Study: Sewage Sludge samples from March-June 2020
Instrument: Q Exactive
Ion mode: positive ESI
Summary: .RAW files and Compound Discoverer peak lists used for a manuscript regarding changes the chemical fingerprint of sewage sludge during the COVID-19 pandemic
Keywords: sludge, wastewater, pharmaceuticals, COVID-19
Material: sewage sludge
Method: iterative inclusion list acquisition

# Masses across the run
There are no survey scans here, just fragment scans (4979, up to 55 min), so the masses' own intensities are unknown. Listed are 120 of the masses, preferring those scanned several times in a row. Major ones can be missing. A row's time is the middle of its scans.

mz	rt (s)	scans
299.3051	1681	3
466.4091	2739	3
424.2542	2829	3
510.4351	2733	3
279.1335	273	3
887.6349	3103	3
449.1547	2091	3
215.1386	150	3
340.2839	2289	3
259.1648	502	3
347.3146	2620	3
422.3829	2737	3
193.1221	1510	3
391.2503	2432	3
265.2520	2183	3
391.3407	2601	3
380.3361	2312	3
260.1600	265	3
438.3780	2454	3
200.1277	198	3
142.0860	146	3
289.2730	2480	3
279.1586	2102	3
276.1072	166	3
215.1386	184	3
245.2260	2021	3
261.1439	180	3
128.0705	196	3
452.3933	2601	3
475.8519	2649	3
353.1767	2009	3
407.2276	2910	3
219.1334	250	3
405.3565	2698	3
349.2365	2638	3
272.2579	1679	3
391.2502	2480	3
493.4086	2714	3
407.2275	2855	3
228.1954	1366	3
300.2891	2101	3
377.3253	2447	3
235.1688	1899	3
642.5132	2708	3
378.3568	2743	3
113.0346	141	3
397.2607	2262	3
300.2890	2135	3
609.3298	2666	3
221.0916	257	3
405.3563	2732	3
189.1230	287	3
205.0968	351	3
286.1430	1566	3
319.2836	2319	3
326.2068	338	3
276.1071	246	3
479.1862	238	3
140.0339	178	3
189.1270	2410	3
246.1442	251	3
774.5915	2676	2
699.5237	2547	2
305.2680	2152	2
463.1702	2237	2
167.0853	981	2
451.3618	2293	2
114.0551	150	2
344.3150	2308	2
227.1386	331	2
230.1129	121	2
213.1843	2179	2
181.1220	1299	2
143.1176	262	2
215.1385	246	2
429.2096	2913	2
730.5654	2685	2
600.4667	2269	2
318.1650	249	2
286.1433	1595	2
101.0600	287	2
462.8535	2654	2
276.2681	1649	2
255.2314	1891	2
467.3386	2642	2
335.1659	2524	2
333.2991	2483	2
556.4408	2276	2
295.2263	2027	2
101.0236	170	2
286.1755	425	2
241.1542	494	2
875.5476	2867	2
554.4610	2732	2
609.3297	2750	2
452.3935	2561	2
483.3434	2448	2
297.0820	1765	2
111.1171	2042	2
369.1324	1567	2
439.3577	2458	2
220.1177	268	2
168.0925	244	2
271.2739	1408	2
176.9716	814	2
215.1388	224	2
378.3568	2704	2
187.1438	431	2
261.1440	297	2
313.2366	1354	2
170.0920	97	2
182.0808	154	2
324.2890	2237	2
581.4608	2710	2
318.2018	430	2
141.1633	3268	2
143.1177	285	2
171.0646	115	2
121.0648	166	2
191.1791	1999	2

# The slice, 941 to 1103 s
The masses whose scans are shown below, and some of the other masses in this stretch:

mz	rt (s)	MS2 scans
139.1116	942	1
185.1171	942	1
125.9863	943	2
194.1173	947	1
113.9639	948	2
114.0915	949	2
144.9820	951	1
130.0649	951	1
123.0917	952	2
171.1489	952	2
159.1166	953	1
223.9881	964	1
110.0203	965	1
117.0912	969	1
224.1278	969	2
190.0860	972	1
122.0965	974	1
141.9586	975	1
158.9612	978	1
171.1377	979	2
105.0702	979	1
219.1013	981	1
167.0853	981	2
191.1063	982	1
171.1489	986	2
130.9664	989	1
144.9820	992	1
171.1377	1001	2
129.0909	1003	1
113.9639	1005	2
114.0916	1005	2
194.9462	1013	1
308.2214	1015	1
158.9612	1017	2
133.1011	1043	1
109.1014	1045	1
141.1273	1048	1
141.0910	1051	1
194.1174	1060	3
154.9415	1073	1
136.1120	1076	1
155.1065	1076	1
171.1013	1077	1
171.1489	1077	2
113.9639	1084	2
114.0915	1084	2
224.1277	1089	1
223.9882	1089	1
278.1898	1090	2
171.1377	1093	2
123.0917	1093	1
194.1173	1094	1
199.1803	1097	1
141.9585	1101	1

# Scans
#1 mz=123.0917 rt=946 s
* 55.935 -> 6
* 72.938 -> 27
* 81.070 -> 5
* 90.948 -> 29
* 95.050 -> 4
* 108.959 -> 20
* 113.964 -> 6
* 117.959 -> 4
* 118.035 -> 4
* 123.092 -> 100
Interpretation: Tentative composition C7H11N2+. This spectrum alone may not be enough to confirm it.

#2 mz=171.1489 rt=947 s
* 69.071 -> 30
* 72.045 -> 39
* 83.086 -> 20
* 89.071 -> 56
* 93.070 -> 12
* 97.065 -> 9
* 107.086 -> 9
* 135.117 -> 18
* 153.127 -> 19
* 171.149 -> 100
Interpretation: Tentatively 3-Cyclohexyl-1,1-dimethylurea, CN(C)C(=O)NC1CCCCC1 (C9H18N2O, [M+H]+). Estimated probability 0.59.
Chance of each structure for C9H18N2O [M+H]+: 3-Cyclohexyl-1,1-dimethylurea, CN(C)C(=O)NC1CCCCC1, p=0.59; none of these, p=0.41
Assigned peaks: 171.149: C9H19N2O+ precursor; 107.086: C8H11+; 97.065: C6H9O+ loss of C3H10N2; 93.070: C7H9+; 89.071: C3H9N2O+ loss of C6H10; 83.086: C6H11+ loss of C3H8N2O; 72.045: C3H6NO+ loss of C6H13N; 69.071: C5H9+

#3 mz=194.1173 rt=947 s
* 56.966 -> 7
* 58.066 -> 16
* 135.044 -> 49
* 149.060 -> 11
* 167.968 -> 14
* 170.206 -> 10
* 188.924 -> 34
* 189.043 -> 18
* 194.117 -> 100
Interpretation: The ion is C11H16NO2+.

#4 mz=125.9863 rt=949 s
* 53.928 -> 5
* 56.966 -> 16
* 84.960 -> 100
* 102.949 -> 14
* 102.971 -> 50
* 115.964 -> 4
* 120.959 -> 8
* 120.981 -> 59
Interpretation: Likely inorganic or metal-containing ion. Estimated probability 0.80.

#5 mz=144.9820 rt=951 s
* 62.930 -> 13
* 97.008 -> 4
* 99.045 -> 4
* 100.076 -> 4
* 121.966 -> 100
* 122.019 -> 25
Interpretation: Likely inorganic or metal-containing ion. Estimated probability 0.80.

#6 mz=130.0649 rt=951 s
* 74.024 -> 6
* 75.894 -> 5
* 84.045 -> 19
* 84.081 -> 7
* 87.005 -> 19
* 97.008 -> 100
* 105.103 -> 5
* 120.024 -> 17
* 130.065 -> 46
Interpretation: The ion is C9H8N+. This scan alone may not settle the call. Much of the strong signal is not assigned to this ion.

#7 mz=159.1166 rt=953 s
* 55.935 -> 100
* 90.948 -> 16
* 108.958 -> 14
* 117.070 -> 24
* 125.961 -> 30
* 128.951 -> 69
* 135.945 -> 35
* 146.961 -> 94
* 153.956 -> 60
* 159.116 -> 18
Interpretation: Likely inorganic or metal-containing ion. Estimated probability 0.80.

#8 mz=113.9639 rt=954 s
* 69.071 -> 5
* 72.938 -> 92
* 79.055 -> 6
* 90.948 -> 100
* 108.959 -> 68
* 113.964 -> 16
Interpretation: Probably not a sample metabolite as such: iron adduct ion, FeC2H4NO+. Estimated probability 0.97.

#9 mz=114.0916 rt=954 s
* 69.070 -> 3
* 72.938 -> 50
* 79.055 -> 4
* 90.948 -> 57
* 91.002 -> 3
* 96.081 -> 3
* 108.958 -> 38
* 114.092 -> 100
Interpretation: Tentative composition C6H12NO+. Much of the strong signal is not assigned to this ion.

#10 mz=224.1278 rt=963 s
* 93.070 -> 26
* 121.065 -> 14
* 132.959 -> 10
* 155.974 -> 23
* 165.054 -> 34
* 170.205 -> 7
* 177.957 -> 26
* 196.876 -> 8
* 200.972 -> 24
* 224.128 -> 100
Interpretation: Tentative composition C12H18NO3+. This spectrum alone may not be enough to confirm it.

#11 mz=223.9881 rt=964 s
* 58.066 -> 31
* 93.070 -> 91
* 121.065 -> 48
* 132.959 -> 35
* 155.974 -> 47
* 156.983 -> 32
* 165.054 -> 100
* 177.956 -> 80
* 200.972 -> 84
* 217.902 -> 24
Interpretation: Likely inorganic or metal-containing ion. This scan alone may not settle the call. Estimated probability 0.78.

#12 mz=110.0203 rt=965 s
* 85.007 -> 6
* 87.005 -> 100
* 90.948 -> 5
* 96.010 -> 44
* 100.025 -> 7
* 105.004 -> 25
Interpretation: Likely inorganic or metal-containing ion. Estimated probability 0.92.

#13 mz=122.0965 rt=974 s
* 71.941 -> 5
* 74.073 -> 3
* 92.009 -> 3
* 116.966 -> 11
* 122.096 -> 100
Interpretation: Tentative composition C8H12N+. This scan alone may not settle the call.

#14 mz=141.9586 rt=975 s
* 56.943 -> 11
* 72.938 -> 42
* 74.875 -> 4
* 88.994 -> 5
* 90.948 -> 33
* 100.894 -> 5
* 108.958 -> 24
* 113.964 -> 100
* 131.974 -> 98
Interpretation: Likely inorganic or metal-containing ion. Estimated probability 0.80.

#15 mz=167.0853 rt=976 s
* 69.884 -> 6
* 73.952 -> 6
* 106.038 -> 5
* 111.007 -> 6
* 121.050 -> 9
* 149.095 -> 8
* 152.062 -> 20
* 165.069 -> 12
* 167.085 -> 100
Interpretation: The ion is C13H11+. This scan alone may not settle the call.

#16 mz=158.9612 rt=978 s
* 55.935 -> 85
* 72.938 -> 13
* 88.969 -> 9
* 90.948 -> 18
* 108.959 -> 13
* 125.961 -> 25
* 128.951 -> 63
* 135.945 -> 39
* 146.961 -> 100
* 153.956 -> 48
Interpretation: Likely inorganic or metal-containing ion. Estimated probability 0.80.

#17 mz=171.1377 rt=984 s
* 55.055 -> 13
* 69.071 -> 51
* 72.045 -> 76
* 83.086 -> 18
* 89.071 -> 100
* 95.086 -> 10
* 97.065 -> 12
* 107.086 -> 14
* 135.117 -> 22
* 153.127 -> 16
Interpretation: C10H19O2+; most likely C10H18O2 as [M+H]+. No structure assigned.

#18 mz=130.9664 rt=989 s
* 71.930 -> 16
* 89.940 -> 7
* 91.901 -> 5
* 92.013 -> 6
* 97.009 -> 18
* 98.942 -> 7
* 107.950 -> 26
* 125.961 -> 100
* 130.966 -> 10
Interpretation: Likely inorganic or metal-containing ion. Estimated probability 0.80.

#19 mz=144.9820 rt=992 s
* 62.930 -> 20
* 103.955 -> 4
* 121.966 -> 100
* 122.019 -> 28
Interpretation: Likely inorganic or metal-containing ion. Estimated probability 0.80.

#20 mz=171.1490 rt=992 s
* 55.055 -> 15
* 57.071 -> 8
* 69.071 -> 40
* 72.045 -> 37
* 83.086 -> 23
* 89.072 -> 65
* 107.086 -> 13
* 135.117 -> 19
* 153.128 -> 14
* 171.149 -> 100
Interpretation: Tentatively 3-Cyclohexyl-1,1-dimethylurea, CN(C)C(=O)NC1CCCCC1 (C9H18N2O, [M+H]+). Estimated probability 0.59.
Chance of each structure for C9H18N2O [M+H]+: 3-Cyclohexyl-1,1-dimethylurea, CN(C)C(=O)NC1CCCCC1, p=0.59; none of these, p=0.41
Assigned peaks: 171.149: C9H19N2O+ precursor; 107.086: C8H11+; 89.072: C3H9N2O+ loss of C6H10; 83.086: C6H11+ loss of C3H8N2O; 72.045: C3H6NO+ loss of C6H13N; 69.071: C5H9+; 57.071: C4H9+; 55.055: C4H7+

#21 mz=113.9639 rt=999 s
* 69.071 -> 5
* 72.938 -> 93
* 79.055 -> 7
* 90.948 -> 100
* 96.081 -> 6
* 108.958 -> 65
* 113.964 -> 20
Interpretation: Probably not a sample metabolite as such: iron adduct ion, FeC2H4NO+. Estimated probability 0.97.

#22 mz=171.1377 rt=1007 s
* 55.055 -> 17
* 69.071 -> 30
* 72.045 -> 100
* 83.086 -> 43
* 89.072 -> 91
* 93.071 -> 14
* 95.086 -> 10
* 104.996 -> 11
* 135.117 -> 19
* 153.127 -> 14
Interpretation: C10H19O2+; most likely C10H18O2 as [M+H]+. No structure assigned.

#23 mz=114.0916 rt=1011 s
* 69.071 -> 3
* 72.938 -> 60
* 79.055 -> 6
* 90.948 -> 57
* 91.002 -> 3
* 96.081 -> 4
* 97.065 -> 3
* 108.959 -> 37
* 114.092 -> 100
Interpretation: Tentative composition C6H12NO+. Much of the strong signal is not assigned to this ion.

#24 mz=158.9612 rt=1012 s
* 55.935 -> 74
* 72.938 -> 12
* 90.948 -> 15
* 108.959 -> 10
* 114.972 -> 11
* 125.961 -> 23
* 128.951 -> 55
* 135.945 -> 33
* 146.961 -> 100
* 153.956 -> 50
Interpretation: Likely inorganic or metal-containing ion. Estimated probability 0.80.

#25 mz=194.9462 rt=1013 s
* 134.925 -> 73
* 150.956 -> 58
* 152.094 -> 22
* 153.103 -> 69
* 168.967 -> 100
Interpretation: Likely inorganic or metal-containing ion. Estimated probability 0.80.

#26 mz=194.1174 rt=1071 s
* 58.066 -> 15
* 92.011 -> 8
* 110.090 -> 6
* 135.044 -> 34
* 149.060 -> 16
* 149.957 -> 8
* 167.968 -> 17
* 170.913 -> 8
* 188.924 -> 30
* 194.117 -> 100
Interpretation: Tentatively (4-carboxyphenyl)methyl-trimethylazanium, C[N+](C)(C)Cc1ccc(C(=O)O)cc1 (C11H16NO2, [M]+).

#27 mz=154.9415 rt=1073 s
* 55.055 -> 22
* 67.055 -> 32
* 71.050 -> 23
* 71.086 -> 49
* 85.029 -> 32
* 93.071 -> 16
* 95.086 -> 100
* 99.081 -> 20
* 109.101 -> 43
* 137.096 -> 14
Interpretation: No confident formula. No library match.

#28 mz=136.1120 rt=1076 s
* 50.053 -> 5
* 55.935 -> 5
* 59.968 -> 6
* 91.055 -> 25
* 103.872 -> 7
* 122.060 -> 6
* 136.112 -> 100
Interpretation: Tentative composition C9H14N+.

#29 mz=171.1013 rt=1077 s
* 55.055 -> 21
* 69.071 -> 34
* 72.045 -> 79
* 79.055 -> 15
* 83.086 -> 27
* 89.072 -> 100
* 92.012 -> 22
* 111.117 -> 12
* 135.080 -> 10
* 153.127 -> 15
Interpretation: The ion is C9H15O3+.

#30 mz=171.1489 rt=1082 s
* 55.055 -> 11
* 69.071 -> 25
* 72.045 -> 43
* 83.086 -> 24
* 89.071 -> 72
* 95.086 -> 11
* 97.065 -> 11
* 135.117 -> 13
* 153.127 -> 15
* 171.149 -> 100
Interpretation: Tentatively 3-Cyclohexyl-1,1-dimethylurea, CN(C)C(=O)NC1CCCCC1 (C9H18N2O, [M+H]+). Estimated probability 0.60.
Chance of each structure for C9H18N2O [M+H]+: 3-Cyclohexyl-1,1-dimethylurea, CN(C)C(=O)NC1CCCCC1, p=0.60; none of these, p=0.40
Assigned peaks: 171.149: C9H19N2O+ precursor; 97.065: C6H9O+ loss of C3H10N2; 95.086: C7H11+ loss of C2H8N2O; 89.071: C3H9N2O+ loss of C6H10; 83.086: C6H11+ loss of C3H8N2O; 72.045: C3H6NO+ loss of C6H13N; 69.071: C5H9+; 55.055: C4H7+

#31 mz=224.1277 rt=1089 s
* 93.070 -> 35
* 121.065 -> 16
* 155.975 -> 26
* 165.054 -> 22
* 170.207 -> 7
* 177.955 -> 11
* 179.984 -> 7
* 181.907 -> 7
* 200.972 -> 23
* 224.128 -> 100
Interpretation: Tentative composition C12H18NO3+.

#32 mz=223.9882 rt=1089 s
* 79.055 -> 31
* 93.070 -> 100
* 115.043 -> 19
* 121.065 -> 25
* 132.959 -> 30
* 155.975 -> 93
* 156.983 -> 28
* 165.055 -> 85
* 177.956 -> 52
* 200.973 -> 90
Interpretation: Likely inorganic or metal-containing ion. This scan alone may not settle the call. Estimated probability 0.78.

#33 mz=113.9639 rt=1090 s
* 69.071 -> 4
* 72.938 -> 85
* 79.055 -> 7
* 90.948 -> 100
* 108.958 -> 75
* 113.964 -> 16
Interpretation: Probably not a sample metabolite as such: iron adduct ion, FeC2H4NO+. Estimated probability 0.97.

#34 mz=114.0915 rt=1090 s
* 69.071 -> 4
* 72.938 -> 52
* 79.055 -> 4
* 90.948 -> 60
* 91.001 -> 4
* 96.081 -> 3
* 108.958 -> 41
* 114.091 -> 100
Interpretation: Tentative composition C6H12NO+. Much of the strong signal is not assigned to this ion.

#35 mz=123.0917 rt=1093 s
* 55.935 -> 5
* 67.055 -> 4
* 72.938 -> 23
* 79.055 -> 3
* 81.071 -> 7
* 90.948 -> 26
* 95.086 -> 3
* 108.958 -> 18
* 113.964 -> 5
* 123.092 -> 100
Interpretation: Tentative composition C7H11N2+. This spectrum alone may not be enough to confirm it.

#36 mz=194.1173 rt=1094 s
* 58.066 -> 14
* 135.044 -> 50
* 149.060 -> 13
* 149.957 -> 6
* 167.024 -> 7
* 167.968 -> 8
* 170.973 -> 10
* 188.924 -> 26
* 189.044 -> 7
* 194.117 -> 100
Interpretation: The ion is C11H16NO2+.

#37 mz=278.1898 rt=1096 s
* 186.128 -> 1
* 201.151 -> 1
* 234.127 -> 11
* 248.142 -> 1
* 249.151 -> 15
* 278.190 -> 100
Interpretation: The ion is C20H24N+. This scan alone may not settle the call.

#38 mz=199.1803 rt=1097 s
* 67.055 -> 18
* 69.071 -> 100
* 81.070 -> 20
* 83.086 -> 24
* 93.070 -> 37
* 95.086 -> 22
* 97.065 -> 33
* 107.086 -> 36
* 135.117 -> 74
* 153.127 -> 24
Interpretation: C11H23N2O+; most likely C11H22N2O as [M+H]+. No structure assigned. This scan alone may not settle the call. Estimated probability 0.74.
Assigned peaks: 153.127: C10H17O+ loss of CH6N2; 135.117: C10H15+; 107.086: C8H11+; 97.065: C6H9O+; 95.086: C7H11+; 93.070: C7H9+; 83.086: C6H11+; 81.070: C6H9+; 69.071: C5H9+; 67.055: C5H7+

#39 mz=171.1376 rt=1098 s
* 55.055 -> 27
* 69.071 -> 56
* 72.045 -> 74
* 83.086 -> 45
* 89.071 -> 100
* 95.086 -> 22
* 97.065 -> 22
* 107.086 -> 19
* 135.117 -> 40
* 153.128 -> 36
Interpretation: C10H19O2+; most likely C10H18O2 as [M+H]+. No structure assigned. Estimated probability 0.98.
Chance of each structure for C10H18O2 [M+H]+: 3-hexenyl butyrate, CCC=CCCOC(=O)CCC, p=0.24; delta-Decalactone, CCCCCC1CCCC(=O)O1, p=0.10; Citronellic acid, CC(C)=CCCC(C)CC(=O)O, p=0.06; 3Z-Hexenyl isobutyrate, CCC=CCCOC(=O)C(C)C, p=0.04; none of these, p=0.56
Assigned peaks: 153.128: C10H17O+ loss of H2O; 135.117: C10H15+ loss of 2 H2O; 107.086: C8H11+; 97.065: C6H9O+ loss of C4H10O; 95.086: C7H11+ loss of C3H8O2; 83.086: C6H11+ loss of C4H8O2; 69.071: C5H9+; 55.055: C4H7+

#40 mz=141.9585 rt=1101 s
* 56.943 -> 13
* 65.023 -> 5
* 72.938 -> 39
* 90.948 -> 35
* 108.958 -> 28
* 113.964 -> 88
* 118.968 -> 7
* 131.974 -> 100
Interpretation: Likely inorganic or metal-containing ion. Estimated probability 0.80.

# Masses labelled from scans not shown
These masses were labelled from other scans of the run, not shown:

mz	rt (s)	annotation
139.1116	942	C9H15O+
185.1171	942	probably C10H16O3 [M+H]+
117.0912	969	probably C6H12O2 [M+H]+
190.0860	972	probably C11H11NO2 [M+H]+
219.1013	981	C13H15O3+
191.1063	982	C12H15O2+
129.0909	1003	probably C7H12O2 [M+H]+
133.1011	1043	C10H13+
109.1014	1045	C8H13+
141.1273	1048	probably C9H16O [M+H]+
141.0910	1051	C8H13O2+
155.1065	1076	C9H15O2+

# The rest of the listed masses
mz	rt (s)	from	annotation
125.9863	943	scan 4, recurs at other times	probably an inorganic or metal-containing ion (perhaps background, or a peak's tail)
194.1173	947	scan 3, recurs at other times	probably C11H16NO2+ (perhaps background, or a peak's tail)
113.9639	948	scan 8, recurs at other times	probably an iron adduct ion (perhaps background, or a peak's tail)
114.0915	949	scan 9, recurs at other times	tentatively C6H12NO+ (the spectrum may be mixed) (perhaps background, or a peak's tail)
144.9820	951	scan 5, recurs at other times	probably an inorganic or metal-containing ion (perhaps background, or a peak's tail)
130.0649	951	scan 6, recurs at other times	probably C9H8N+ (the spectrum may be mixed) (perhaps background, or a peak's tail)
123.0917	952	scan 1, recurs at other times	tentatively C7H11N2+ (perhaps background, or a peak's tail)
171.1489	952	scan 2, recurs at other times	tentatively 3-Cyclohexyl-1,1-dimethylurea, C9H18N2O [M+H]+ (perhaps background, or a peak's tail)
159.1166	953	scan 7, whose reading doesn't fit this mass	unlabelled
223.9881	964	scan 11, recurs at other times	probably an inorganic or metal-containing ion (perhaps background, or a peak's tail)
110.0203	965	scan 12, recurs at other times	probably an inorganic or metal-containing ion (perhaps background, or a peak's tail)
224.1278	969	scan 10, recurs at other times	tentatively C12H18NO3+ (perhaps background, or a peak's tail)
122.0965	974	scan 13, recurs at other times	tentatively C8H12N+ (perhaps background, or a peak's tail)
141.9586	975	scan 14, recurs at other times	probably an inorganic or metal-containing ion (perhaps background, or a peak's tail)
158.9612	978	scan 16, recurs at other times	probably an inorganic or metal-containing ion (perhaps background, or a peak's tail)
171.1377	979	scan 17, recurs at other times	probably C10H18O2 [M+H]+ (perhaps background, or a peak's tail)
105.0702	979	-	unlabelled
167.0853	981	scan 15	probably C13H11+
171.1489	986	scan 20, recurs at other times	tentatively 3-Cyclohexyl-1,1-dimethylurea, C9H18N2O [M+H]+ (perhaps background, or a peak's tail)
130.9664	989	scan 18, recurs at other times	probably an inorganic or metal-containing ion (perhaps background, or a peak's tail)
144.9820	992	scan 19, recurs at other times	probably an inorganic or metal-containing ion (perhaps background, or a peak's tail)
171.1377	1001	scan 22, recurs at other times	probably C10H18O2 [M+H]+ (perhaps background, or a peak's tail)
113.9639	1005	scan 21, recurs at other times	probably an iron adduct ion (perhaps background, or a peak's tail)
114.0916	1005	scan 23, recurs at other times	tentatively C6H12NO+ (the spectrum may be mixed) (perhaps background, or a peak's tail)
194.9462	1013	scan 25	probably an inorganic or metal-containing ion
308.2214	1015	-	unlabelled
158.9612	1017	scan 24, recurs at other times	probably an inorganic or metal-containing ion (perhaps background, or a peak's tail)
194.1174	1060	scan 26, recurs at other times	tentatively (4-carboxyphenyl)methyl-trimethylazanium, C11H16NO2 [M]+, usually a lab contaminant (perhaps background, or a peak's tail)
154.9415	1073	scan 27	unlabelled
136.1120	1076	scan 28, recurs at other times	tentatively C9H14N+ (perhaps background, or a peak's tail)
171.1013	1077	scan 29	probably C9H15O3+
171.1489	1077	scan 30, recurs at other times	tentatively 3-Cyclohexyl-1,1-dimethylurea, C9H18N2O [M+H]+ (perhaps background, or a peak's tail)
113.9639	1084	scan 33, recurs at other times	probably an iron adduct ion (perhaps background, or a peak's tail)
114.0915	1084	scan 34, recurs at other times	tentatively C6H12NO+ (the spectrum may be mixed) (perhaps background, or a peak's tail)
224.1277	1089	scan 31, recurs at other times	tentatively C12H18NO3+ (perhaps background, or a peak's tail)
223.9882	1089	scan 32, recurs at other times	probably an inorganic or metal-containing ion (perhaps background, or a peak's tail)
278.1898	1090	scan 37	probably C20H24N+
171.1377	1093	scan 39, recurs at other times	probably C10H18O2 [M+H]+ (perhaps background, or a peak's tail)
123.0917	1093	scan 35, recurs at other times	tentatively C7H11N2+ (perhaps background, or a peak's tail)
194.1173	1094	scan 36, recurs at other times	probably C11H16NO2+ (perhaps background, or a peak's tail)
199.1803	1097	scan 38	probably C11H22N2O [M+H]+
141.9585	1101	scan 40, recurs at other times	probably an inorganic or metal-containing ion (perhaps background, or a peak's tail)